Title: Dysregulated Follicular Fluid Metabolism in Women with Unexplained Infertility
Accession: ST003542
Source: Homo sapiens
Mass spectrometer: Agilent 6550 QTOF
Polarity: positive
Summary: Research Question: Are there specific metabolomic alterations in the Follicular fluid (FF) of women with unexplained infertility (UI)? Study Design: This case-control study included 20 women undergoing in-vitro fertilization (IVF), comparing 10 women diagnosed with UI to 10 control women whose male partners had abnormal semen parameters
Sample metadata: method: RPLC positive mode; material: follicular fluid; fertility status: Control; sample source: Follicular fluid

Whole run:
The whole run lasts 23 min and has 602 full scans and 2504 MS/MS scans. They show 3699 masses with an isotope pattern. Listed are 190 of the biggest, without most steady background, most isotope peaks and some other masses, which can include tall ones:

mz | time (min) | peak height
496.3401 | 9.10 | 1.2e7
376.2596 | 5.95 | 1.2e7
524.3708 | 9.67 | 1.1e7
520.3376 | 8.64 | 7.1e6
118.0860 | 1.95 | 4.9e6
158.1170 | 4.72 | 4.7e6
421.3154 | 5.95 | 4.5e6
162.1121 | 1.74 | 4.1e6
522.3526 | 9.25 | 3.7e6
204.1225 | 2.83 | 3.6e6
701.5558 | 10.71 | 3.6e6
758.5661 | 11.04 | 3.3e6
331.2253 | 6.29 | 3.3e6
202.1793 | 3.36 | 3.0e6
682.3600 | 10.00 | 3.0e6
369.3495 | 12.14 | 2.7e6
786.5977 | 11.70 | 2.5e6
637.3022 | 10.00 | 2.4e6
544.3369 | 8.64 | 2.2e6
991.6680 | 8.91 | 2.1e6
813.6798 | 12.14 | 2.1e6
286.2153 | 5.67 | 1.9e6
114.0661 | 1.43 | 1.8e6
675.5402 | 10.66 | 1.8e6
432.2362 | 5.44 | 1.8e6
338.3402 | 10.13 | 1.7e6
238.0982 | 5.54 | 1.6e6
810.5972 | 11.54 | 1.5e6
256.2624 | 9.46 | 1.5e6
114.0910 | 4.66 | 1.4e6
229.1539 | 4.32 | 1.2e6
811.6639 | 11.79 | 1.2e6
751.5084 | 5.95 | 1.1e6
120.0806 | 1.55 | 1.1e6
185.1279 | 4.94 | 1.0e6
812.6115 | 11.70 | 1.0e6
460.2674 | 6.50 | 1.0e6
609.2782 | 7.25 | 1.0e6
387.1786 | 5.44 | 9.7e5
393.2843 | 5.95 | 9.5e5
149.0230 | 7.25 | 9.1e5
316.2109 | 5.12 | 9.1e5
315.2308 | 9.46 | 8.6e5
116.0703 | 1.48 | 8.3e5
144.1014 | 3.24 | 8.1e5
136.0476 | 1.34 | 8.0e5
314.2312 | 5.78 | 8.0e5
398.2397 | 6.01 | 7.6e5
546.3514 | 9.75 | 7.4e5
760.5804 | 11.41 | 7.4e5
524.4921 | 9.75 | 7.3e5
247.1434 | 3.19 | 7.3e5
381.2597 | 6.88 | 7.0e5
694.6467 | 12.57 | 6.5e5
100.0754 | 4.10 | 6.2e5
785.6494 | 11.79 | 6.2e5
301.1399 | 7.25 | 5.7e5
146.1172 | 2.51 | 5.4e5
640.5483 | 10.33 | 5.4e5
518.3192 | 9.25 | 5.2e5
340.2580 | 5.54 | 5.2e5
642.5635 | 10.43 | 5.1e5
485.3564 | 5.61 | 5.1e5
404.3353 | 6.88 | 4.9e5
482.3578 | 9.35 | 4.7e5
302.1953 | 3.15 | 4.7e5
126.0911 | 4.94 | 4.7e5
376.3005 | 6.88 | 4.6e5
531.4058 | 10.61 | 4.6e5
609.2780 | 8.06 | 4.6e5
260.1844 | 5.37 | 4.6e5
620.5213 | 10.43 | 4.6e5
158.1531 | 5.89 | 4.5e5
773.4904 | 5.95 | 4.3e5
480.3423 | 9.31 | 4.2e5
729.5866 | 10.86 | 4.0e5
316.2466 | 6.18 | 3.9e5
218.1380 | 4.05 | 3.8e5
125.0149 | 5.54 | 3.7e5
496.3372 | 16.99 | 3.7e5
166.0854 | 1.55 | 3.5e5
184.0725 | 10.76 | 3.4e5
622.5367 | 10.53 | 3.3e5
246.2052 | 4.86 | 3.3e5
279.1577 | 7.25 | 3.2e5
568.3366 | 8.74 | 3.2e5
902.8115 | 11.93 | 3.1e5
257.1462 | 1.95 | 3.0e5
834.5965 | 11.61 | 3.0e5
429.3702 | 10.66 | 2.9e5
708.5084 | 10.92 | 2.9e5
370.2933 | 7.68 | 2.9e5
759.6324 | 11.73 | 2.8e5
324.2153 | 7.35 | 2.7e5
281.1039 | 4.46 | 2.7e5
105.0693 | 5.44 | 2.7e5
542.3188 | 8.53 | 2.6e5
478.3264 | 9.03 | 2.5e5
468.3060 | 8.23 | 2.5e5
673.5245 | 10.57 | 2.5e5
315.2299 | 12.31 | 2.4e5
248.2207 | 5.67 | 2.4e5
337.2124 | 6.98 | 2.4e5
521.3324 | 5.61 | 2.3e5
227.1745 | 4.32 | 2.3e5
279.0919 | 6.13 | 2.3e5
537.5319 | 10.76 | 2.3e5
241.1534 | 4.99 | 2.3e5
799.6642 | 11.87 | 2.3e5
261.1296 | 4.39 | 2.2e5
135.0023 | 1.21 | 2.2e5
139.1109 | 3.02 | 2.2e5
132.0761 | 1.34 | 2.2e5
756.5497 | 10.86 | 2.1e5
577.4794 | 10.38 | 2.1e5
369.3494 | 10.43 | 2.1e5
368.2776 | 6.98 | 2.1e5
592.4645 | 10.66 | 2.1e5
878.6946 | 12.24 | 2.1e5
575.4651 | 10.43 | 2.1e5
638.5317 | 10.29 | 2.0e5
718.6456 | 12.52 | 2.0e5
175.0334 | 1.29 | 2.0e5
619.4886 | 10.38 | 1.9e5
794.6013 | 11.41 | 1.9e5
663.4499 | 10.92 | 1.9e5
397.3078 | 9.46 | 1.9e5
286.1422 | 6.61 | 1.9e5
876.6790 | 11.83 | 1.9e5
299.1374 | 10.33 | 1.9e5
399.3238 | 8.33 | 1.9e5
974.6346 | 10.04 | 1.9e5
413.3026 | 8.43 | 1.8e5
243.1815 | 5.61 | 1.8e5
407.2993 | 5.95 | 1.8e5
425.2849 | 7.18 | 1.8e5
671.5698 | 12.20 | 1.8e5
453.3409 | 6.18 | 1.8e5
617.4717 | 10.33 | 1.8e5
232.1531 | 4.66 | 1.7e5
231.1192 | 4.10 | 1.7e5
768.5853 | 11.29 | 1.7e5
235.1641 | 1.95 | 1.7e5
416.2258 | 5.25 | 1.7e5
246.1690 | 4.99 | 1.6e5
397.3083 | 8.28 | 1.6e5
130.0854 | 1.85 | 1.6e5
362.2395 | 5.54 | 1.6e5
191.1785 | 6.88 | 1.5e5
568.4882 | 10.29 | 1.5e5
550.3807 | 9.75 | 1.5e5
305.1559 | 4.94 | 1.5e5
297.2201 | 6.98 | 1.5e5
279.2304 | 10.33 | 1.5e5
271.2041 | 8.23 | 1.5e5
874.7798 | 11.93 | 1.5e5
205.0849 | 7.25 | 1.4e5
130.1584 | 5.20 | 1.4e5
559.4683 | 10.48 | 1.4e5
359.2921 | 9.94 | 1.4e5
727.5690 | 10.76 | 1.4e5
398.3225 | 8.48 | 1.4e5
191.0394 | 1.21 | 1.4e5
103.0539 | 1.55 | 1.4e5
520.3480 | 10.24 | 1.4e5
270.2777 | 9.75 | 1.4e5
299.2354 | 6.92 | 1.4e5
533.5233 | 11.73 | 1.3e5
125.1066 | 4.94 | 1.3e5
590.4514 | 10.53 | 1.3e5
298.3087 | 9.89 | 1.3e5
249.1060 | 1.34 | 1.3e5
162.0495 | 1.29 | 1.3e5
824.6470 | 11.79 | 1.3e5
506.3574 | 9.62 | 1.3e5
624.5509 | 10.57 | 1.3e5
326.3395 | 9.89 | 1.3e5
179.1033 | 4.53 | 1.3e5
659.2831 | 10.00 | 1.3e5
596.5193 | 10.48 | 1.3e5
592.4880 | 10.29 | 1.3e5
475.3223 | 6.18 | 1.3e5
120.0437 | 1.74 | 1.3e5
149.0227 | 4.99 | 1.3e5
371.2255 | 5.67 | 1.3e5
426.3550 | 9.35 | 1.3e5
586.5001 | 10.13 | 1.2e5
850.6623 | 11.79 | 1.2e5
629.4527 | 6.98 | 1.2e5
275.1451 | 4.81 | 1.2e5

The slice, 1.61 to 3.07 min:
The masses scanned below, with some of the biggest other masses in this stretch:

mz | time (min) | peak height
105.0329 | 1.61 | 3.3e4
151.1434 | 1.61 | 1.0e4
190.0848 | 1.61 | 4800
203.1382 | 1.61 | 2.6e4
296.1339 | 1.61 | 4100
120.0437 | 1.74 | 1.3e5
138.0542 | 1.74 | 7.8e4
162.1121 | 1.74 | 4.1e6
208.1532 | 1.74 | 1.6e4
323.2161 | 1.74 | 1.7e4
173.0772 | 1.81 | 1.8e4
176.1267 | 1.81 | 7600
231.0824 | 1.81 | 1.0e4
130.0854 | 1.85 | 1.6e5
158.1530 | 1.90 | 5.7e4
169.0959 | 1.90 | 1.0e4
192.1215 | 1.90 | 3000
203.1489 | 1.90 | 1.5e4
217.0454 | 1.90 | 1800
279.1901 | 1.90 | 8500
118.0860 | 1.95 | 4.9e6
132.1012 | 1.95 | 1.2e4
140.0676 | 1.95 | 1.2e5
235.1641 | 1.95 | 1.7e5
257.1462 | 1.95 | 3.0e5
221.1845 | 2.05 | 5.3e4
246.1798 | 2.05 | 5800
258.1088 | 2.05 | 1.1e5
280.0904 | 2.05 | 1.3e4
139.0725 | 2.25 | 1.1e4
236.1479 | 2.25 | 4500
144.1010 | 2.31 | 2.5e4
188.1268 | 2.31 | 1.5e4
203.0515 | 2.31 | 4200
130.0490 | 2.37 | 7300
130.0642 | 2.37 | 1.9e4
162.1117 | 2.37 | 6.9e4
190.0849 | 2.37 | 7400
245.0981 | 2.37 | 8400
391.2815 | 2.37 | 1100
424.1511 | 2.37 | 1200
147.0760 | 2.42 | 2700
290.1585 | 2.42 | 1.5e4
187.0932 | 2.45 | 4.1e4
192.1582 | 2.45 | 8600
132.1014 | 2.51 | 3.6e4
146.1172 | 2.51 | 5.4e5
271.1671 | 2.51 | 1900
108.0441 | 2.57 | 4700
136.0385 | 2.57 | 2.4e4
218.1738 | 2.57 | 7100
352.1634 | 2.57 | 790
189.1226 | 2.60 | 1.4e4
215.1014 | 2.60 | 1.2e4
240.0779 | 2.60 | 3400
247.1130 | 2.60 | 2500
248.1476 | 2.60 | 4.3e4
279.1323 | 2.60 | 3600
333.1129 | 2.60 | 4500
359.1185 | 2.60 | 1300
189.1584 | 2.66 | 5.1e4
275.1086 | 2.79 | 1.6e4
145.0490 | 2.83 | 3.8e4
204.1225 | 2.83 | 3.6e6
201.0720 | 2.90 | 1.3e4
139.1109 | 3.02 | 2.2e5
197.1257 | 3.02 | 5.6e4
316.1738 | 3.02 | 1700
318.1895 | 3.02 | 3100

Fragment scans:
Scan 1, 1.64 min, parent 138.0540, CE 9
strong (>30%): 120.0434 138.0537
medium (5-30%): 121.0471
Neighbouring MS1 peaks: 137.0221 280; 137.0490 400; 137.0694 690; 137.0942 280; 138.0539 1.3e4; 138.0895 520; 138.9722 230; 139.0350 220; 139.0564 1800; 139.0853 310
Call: Ion formula C7H8NO2+; adduct and structure open.
Peak formulas, by exact mass: 120.0434: C7H6NO+ loss of H2O | 138.0537: precursor

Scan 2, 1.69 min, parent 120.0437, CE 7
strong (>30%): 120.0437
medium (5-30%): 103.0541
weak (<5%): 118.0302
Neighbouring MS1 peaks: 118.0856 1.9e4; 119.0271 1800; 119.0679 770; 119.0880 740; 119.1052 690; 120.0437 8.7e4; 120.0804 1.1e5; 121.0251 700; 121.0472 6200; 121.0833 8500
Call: Appears at about the same time as scan 1, whose fragments include this mass, so it may be a piece broken off in the ion source. From this scan alone: Ion formula C7H6NO+; adduct and structure open. Another ion of the same compound would help confirm this. The spectrum may be mixed.

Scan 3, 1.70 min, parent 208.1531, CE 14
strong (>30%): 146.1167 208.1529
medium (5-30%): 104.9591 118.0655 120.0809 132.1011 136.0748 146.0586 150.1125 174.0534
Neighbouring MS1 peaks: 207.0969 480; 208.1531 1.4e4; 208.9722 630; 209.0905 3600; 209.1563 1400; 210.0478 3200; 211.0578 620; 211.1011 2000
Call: Ion formula probably C9H22NO4+.
Peak formulas, by exact mass: 120.0809: C8H10N+ | 132.1011: C6H14NO2+ loss of C3H8O2 | 146.1167: C7H16NO2+ loss of C2H6O2 | 208.1529: precursor

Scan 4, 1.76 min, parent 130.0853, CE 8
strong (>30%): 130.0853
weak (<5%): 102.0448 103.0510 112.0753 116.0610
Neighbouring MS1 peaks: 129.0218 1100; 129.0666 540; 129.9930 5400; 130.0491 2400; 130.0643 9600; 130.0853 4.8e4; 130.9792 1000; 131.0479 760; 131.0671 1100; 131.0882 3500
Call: C6H12NO2+; most likely C6H11NO2 as [M+H]+. No structure assigned.

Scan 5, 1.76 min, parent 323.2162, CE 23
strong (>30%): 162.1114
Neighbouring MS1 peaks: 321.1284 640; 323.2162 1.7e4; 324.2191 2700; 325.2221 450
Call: Ion formula probably C14H31N2O6+.
Peak formulas, by exact mass: 162.1114: C7H16NO3+

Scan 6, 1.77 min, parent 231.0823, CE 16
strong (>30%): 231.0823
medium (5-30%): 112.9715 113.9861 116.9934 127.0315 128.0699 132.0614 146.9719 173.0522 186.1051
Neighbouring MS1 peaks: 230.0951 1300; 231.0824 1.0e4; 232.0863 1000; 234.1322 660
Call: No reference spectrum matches. No formula scored well.

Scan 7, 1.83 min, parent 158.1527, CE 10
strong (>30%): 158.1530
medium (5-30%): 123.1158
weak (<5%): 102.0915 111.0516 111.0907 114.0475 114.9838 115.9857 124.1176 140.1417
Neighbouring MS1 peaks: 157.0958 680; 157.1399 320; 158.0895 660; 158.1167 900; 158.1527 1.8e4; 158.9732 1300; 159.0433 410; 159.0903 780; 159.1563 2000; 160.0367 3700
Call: Ion formula probably C9H20NO+.
Peak formulas, by exact mass: 102.0915: C5H12NO+ loss of C4H8 | 123.1158: C9H15+ loss of H2O + NH3 | 140.1417: C9H18N+ loss of H2O | 158.1530: precursor

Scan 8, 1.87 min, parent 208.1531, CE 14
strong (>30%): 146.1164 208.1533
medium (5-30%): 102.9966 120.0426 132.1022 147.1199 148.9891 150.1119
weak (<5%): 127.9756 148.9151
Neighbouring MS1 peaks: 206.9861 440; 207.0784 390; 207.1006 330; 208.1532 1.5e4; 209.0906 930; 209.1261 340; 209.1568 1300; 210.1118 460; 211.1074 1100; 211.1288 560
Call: Ion formula probably C9H22NO4+.
Peak formulas, by exact mass: 146.1164: C7H16NO2+ loss of C2H6O2 | 150.1119: C6H16NO3+ loss of C3H6O | 208.1533: precursor

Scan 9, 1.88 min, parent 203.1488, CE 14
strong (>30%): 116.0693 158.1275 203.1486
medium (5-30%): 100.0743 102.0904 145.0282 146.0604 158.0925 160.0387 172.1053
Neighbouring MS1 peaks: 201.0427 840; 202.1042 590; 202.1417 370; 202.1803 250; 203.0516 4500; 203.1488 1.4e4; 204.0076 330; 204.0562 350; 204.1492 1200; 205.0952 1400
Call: Ion formula probably C8H19N4O2+. Class: Carboxylic acids and derivatives.
Chance of each structure for C8H18N4O2 [M+H]+: Symmetric dimethylarginine, CN=C(NC)NCCCC(N)C(=O)O, p=0.25 | N,N-dimethylarginine, [H]N=C(NCCCC(N)C(=O)O)N(C)C, p=0.03 | something else, p=0.72
Peak formulas, by exact mass: 100.0743: C5H10NO+ | 102.0904: C5H12NO+ | 116.0693: C5H10NO2+ loss of C3H9N3 | 158.1275: C7H16N3O+ loss of CH3NO | 203.1486: precursor

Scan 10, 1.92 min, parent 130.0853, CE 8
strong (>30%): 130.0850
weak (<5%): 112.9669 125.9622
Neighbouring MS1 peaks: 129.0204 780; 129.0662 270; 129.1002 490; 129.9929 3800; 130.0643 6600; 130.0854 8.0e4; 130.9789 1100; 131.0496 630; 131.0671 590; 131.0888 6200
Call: Ion formula C6H12NO2+; adduct and structure open. This scan alone may not settle the call.

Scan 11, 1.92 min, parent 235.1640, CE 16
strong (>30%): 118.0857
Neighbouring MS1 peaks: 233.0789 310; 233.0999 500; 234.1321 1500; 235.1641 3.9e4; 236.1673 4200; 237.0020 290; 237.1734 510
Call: Ion formula C10H23N2O4+; adduct and structure open.
Peak formulas, by exact mass: 118.0857: C5H12NO2+

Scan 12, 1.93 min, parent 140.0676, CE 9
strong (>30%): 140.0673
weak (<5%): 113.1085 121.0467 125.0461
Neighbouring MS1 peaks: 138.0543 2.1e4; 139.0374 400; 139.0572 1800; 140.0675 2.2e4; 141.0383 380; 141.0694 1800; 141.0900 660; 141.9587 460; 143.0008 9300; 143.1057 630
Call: Ion formula probably C5H11NNaO2+. Another ion of the same compound would help confirm this.

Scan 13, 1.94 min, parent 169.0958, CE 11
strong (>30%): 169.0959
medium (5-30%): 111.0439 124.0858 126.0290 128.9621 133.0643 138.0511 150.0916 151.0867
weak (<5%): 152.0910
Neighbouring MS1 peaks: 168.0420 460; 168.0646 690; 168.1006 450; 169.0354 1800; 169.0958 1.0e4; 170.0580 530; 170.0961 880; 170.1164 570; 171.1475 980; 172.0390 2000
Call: Ion formula probably C8H13N2O2+.

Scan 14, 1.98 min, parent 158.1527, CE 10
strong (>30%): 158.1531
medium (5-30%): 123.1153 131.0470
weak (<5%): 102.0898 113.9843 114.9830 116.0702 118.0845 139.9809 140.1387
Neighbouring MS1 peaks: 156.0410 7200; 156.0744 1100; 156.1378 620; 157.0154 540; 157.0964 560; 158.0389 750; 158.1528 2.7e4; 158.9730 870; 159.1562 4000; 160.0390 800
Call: Ion formula probably C9H20NO+. This scan alone may not settle the call.

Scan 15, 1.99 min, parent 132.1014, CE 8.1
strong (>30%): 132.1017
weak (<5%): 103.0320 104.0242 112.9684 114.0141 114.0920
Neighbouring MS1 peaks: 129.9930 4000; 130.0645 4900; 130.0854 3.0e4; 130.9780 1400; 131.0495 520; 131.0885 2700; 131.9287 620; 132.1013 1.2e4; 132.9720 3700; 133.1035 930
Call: Ion formula probably C6H14NO2+.

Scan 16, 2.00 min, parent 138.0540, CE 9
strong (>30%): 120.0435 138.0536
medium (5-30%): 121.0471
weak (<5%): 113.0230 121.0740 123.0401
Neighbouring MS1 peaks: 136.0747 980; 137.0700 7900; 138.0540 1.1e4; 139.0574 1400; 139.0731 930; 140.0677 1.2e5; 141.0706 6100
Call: Ion formula C7H8NO2+; adduct and structure open.
Peak formulas, by exact mass: 120.0435: C7H6NO+ loss of H2O | 138.0536: precursor

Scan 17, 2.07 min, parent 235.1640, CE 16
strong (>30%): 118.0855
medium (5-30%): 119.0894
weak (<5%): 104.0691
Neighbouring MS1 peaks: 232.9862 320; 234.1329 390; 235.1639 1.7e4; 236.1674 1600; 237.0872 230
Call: Appears at about the same time as scan 12, and the two masses fit one molecule, C5H11NO2, as [M+Na]+ there and [2M+H]+ here. So this ion is probably C10H23N2O4+.
Peak formulas, by exact mass: 104.0691: C4H10NO2+ | 118.0855: C5H12NO2+

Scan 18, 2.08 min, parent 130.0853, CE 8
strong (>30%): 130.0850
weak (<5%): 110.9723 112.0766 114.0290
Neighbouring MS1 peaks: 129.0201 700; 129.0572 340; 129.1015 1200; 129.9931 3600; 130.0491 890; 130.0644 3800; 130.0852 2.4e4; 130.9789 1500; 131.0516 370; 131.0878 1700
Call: Ion formula C6H12NO2+; adduct and structure open. This scan alone may not settle the call.

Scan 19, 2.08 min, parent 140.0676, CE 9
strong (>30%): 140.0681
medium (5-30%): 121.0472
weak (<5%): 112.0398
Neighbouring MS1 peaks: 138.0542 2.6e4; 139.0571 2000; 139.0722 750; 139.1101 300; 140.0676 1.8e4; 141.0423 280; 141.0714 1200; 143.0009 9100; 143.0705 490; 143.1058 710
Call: Ion formula C5H11NNaO2+; adduct and structure open. May be an in-source fragment.

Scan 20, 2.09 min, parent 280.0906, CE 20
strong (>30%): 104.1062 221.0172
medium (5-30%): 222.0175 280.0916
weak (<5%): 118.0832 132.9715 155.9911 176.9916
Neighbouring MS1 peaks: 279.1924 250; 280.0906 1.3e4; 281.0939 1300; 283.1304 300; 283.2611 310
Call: Glycero-3-phosphocholine, C[N+](C)(C)CCOP(=O)([O-])OCC(O)CO; C8H20NO6P, [M+Na]+. No standard was run.
Chance of each structure for C8H20NO6P [M+Na]+: Glycero-3-phosphocholine, C[N+](C)(C)CCOP(=O)([O-])OCC(O)CO, p=0.95 | something else, p=0.05
Peak formulas, by exact mass: 104.1062: C5H14NO+ choline | 176.9916: C3H7NaO5P+ | 221.0172: C5H11NaO6P+ from *CCOP(=O)([O-])OCC(O)CO | 280.0916: precursor

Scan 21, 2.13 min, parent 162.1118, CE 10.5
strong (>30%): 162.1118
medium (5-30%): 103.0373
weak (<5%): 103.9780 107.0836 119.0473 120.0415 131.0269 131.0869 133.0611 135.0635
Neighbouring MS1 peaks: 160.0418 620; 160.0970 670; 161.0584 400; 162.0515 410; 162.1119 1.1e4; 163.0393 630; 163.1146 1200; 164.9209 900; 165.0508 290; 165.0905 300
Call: Ion formula C7H16NO3+; adduct and structure open. This scan alone may not settle the call.

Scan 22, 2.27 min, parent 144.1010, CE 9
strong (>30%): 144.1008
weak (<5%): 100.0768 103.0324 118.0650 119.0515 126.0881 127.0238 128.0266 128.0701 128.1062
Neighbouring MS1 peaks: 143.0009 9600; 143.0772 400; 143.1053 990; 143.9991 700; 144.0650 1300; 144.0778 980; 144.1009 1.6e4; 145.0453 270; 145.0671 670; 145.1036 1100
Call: Ion formula probably C7H14NO2+.

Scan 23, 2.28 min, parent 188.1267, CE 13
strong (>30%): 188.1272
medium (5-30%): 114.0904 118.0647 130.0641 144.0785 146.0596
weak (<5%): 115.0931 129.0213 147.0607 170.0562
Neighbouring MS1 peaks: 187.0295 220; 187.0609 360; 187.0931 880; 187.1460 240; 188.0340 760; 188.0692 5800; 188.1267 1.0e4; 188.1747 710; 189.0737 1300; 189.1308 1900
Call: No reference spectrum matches. No formula scored well.

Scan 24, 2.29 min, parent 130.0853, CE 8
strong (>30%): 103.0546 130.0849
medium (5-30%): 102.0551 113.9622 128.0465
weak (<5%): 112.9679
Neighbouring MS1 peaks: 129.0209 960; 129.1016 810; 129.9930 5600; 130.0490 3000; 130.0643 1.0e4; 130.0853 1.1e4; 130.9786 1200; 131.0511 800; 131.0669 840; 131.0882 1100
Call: Ion formula C6H12NO2+; adduct and structure open. The spectrum may be mixed.

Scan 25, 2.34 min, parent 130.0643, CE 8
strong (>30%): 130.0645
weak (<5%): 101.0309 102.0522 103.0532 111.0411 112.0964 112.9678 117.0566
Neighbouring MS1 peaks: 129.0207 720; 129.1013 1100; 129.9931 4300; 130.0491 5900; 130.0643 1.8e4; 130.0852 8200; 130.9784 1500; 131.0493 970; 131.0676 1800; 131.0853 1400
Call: [M+H]+ of C9H7N; best candidate, uncertain: Isoquinoline, c1ccc2cnccc2c1. The spectrum may be mixed.

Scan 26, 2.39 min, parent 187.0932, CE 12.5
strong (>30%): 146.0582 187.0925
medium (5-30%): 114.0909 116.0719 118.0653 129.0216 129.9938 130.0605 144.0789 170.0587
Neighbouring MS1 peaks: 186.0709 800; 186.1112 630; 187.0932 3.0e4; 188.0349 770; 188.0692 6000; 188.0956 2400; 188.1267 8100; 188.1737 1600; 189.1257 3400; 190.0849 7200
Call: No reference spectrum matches. No formula scored well. Fragments with one fitting formula: 114.0909 C6H12NO+.

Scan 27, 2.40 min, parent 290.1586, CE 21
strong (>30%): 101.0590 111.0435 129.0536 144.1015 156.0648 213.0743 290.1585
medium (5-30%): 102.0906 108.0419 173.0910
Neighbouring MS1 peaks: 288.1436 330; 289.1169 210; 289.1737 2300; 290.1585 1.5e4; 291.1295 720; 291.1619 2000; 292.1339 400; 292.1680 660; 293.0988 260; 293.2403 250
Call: Ion formula probably C13H24NO6+.
Peak formulas, by exact mass: 101.0590: C5H9O2+ | 102.0906: C5H12NO+ | 111.0435: C6H7O2+ | 129.0536: C6H9O3+ | 144.1015: C7H14NO2+ | 156.0648: C7H10NO3+ | 213.0743: C10H13O5+ | 290.1585: precursor

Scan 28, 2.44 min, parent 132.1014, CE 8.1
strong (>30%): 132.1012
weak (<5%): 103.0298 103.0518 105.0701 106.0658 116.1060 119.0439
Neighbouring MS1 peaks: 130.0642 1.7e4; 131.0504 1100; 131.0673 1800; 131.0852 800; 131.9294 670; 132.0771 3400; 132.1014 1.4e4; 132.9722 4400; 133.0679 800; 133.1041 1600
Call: Ion formula probably C6H14NO2+.

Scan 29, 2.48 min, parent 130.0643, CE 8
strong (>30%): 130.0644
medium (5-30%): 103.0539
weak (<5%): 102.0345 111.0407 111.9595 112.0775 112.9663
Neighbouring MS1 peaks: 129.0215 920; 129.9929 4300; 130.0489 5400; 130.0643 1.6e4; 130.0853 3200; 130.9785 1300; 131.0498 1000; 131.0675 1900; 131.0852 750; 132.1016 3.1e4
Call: Ion formula C9H8N+; adduct and structure open.
Peak formulas, by exact mass: 103.0539: C8H7+ loss of HCN | 130.0644: precursor

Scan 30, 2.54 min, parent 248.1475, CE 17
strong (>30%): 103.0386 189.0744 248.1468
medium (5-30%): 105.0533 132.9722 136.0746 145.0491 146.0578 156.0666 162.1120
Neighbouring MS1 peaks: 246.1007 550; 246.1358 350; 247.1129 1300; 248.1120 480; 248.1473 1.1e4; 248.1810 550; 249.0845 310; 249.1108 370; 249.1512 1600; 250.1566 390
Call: A weak lead: CAR 4:0;O, C11H21NO5, [M+H]+.
Peak formulas, by exact mass: 103.0386: C4H7O3+ | 105.0533: C4H9O3+ | 136.0746: C8H10NO+ | 145.0491: C6H9O4+ | 162.1120: C7H16NO3+ loss of C4H6O2 | 189.0744: C8H13O5+ loss of C3H9N | 248.1468: precursor

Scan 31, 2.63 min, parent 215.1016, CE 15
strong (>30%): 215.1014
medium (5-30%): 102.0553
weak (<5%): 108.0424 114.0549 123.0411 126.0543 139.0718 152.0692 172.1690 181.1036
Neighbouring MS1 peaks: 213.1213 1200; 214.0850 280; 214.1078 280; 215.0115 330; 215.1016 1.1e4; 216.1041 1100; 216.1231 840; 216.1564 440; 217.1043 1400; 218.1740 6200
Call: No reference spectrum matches. No formula scored well. Fragments with one fitting formula: 126.0543 C6H8NO2+, 114.0549 C5H8NO2+.

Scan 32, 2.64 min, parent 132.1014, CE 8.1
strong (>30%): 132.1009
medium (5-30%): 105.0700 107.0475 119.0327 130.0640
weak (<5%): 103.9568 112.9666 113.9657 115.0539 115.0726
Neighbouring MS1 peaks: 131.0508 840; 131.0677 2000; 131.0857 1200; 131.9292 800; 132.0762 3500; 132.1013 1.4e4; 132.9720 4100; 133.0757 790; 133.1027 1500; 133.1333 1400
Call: Ion formula probably C6H14NO2+.

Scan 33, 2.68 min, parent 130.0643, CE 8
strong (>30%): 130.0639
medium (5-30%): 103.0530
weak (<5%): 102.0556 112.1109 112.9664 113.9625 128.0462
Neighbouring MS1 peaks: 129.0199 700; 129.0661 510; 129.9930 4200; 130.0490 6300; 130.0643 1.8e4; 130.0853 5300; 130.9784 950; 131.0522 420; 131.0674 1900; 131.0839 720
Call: Ion formula C9H8N+; adduct and structure open.

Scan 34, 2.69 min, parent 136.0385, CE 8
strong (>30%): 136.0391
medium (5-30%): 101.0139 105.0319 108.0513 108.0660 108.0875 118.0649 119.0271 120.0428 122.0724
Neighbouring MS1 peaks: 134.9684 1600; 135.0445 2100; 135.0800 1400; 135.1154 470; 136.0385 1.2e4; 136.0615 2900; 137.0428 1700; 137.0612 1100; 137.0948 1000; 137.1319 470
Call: Ion formula C7H6NO2+; adduct and structure open. This scan alone may not settle the call.

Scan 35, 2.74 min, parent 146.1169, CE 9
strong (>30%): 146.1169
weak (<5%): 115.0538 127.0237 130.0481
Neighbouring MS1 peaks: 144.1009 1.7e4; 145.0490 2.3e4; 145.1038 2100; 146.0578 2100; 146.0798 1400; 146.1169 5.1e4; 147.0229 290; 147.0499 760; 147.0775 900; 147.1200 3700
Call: Ion formula C7H16NO2+; adduct and structure open.

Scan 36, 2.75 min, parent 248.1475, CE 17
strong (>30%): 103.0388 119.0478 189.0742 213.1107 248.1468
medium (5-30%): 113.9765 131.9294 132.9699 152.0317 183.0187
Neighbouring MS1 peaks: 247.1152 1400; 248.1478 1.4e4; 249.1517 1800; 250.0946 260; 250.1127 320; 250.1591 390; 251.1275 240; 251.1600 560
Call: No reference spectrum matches. No formula scored well. Mass differences fit H2O + NH3 to 213.1107, C3H9N to 189.0742. Fragments with one fitting formula: 103.0388 C4H7O3+.

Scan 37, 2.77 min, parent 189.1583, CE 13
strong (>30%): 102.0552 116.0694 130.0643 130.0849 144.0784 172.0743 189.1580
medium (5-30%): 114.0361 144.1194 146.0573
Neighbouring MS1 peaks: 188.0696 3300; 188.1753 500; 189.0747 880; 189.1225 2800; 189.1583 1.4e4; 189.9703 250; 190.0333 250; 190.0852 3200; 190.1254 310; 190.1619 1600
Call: Ion formula probably C9H21N2O2+. This scan alone may not settle the call. Much of the strong signal is not assigned to this ion.

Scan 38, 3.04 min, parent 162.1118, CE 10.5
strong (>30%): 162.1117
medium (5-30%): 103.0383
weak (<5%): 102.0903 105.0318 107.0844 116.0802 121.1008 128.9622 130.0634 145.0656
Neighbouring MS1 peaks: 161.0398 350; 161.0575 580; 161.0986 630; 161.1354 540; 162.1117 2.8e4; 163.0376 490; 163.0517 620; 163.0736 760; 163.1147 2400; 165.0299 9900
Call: Ion formula C7H16NO3+; adduct and structure open.

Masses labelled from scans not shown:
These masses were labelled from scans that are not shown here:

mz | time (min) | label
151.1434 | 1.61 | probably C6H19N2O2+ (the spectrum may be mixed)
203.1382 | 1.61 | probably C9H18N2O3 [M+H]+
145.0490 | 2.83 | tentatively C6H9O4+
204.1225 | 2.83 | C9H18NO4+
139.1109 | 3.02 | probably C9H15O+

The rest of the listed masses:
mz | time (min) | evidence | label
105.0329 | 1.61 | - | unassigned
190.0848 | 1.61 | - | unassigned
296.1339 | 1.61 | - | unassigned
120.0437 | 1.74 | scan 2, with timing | C7H6NO+, probably an in-source fragment of the molecule that gives 138.0542 (C7H8NO2+)
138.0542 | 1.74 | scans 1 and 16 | C7H8NO2+
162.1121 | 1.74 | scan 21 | probably C7H16NO3+
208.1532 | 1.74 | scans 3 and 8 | tentatively C9H22NO4+
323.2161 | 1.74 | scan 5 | tentatively C14H31N2O6+
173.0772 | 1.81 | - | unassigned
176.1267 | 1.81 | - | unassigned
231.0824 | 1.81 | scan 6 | unassigned
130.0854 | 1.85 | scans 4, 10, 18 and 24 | probably C6H11NO2 [M+H]+
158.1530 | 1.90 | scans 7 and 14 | tentatively C9H20NO+
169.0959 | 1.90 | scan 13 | tentatively C8H13N2O2+
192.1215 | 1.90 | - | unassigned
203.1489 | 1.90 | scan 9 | tentatively C8H19N4O2+
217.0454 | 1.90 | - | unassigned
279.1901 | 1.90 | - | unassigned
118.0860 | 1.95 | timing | probably [M+H]+ of the molecule that gives 140.0676 (tentatively C5H11NO2)
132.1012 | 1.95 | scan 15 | tentatively C6H14NO2+
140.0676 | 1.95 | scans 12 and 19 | tentatively C5H11NNaO2+, which with 118.0860 and 235.1641 fits [M+Na]+ of C5H11NO2
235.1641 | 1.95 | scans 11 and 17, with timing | probably [2M+H]+ of the molecule that gives 140.0676 (tentatively C5H11NO2)
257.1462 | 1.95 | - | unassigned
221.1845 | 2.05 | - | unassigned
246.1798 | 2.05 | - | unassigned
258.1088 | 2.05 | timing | probably [M+H]+ of the molecule that gives 280.0904 (Glycero-3-phosphocholine)
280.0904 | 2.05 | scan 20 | Glycero-3-phosphocholine, C8H20NO6P [M+Na]+
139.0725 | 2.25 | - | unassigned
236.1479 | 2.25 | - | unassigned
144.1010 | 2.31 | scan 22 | tentatively C7H14NO2+
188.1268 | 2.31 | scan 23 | unassigned
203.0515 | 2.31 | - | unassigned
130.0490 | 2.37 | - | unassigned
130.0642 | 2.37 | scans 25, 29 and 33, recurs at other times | tentatively Isoquinoline, C9H7N [M+H]+ (the spectrum may be mixed) (perhaps background, or a peak's tail)
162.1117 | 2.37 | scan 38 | probably C7H16NO3+
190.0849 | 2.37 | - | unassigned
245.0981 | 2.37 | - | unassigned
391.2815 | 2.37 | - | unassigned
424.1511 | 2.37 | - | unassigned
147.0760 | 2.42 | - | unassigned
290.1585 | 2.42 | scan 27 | tentatively C13H24NO6+
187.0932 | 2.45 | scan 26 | unassigned
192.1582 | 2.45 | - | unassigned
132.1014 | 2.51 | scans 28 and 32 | tentatively C6H14NO2+
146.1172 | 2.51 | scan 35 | probably C7H16NO2+
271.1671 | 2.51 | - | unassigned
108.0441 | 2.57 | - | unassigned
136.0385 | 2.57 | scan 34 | probably C7H6NO2+
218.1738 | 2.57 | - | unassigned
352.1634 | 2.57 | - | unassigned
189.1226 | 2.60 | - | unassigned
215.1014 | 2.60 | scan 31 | unassigned
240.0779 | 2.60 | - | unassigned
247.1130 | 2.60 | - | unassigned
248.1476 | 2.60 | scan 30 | tentatively CAR 4:0;O, C11H21NO5 [M+H]+
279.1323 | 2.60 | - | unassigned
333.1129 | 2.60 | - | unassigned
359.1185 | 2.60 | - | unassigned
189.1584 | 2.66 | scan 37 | tentatively C9H21N2O2+ (the spectrum may be mixed)
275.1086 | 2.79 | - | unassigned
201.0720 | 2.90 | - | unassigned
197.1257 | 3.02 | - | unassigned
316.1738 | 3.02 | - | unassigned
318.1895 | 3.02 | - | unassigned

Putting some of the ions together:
- At 1.95 min, 3 masses probably come from one molecule, C5H11NO2: 140.0676 [M+Na]+, 118.0860 [M+H]+ and 235.1641 [2M+H]+.
- At 2.05 min, 2 masses probably come from one molecule, Glycero-3-phosphocholine (C8H20NO6P): 280.0904 [M+Na]+ and 258.1088 [M+H]+.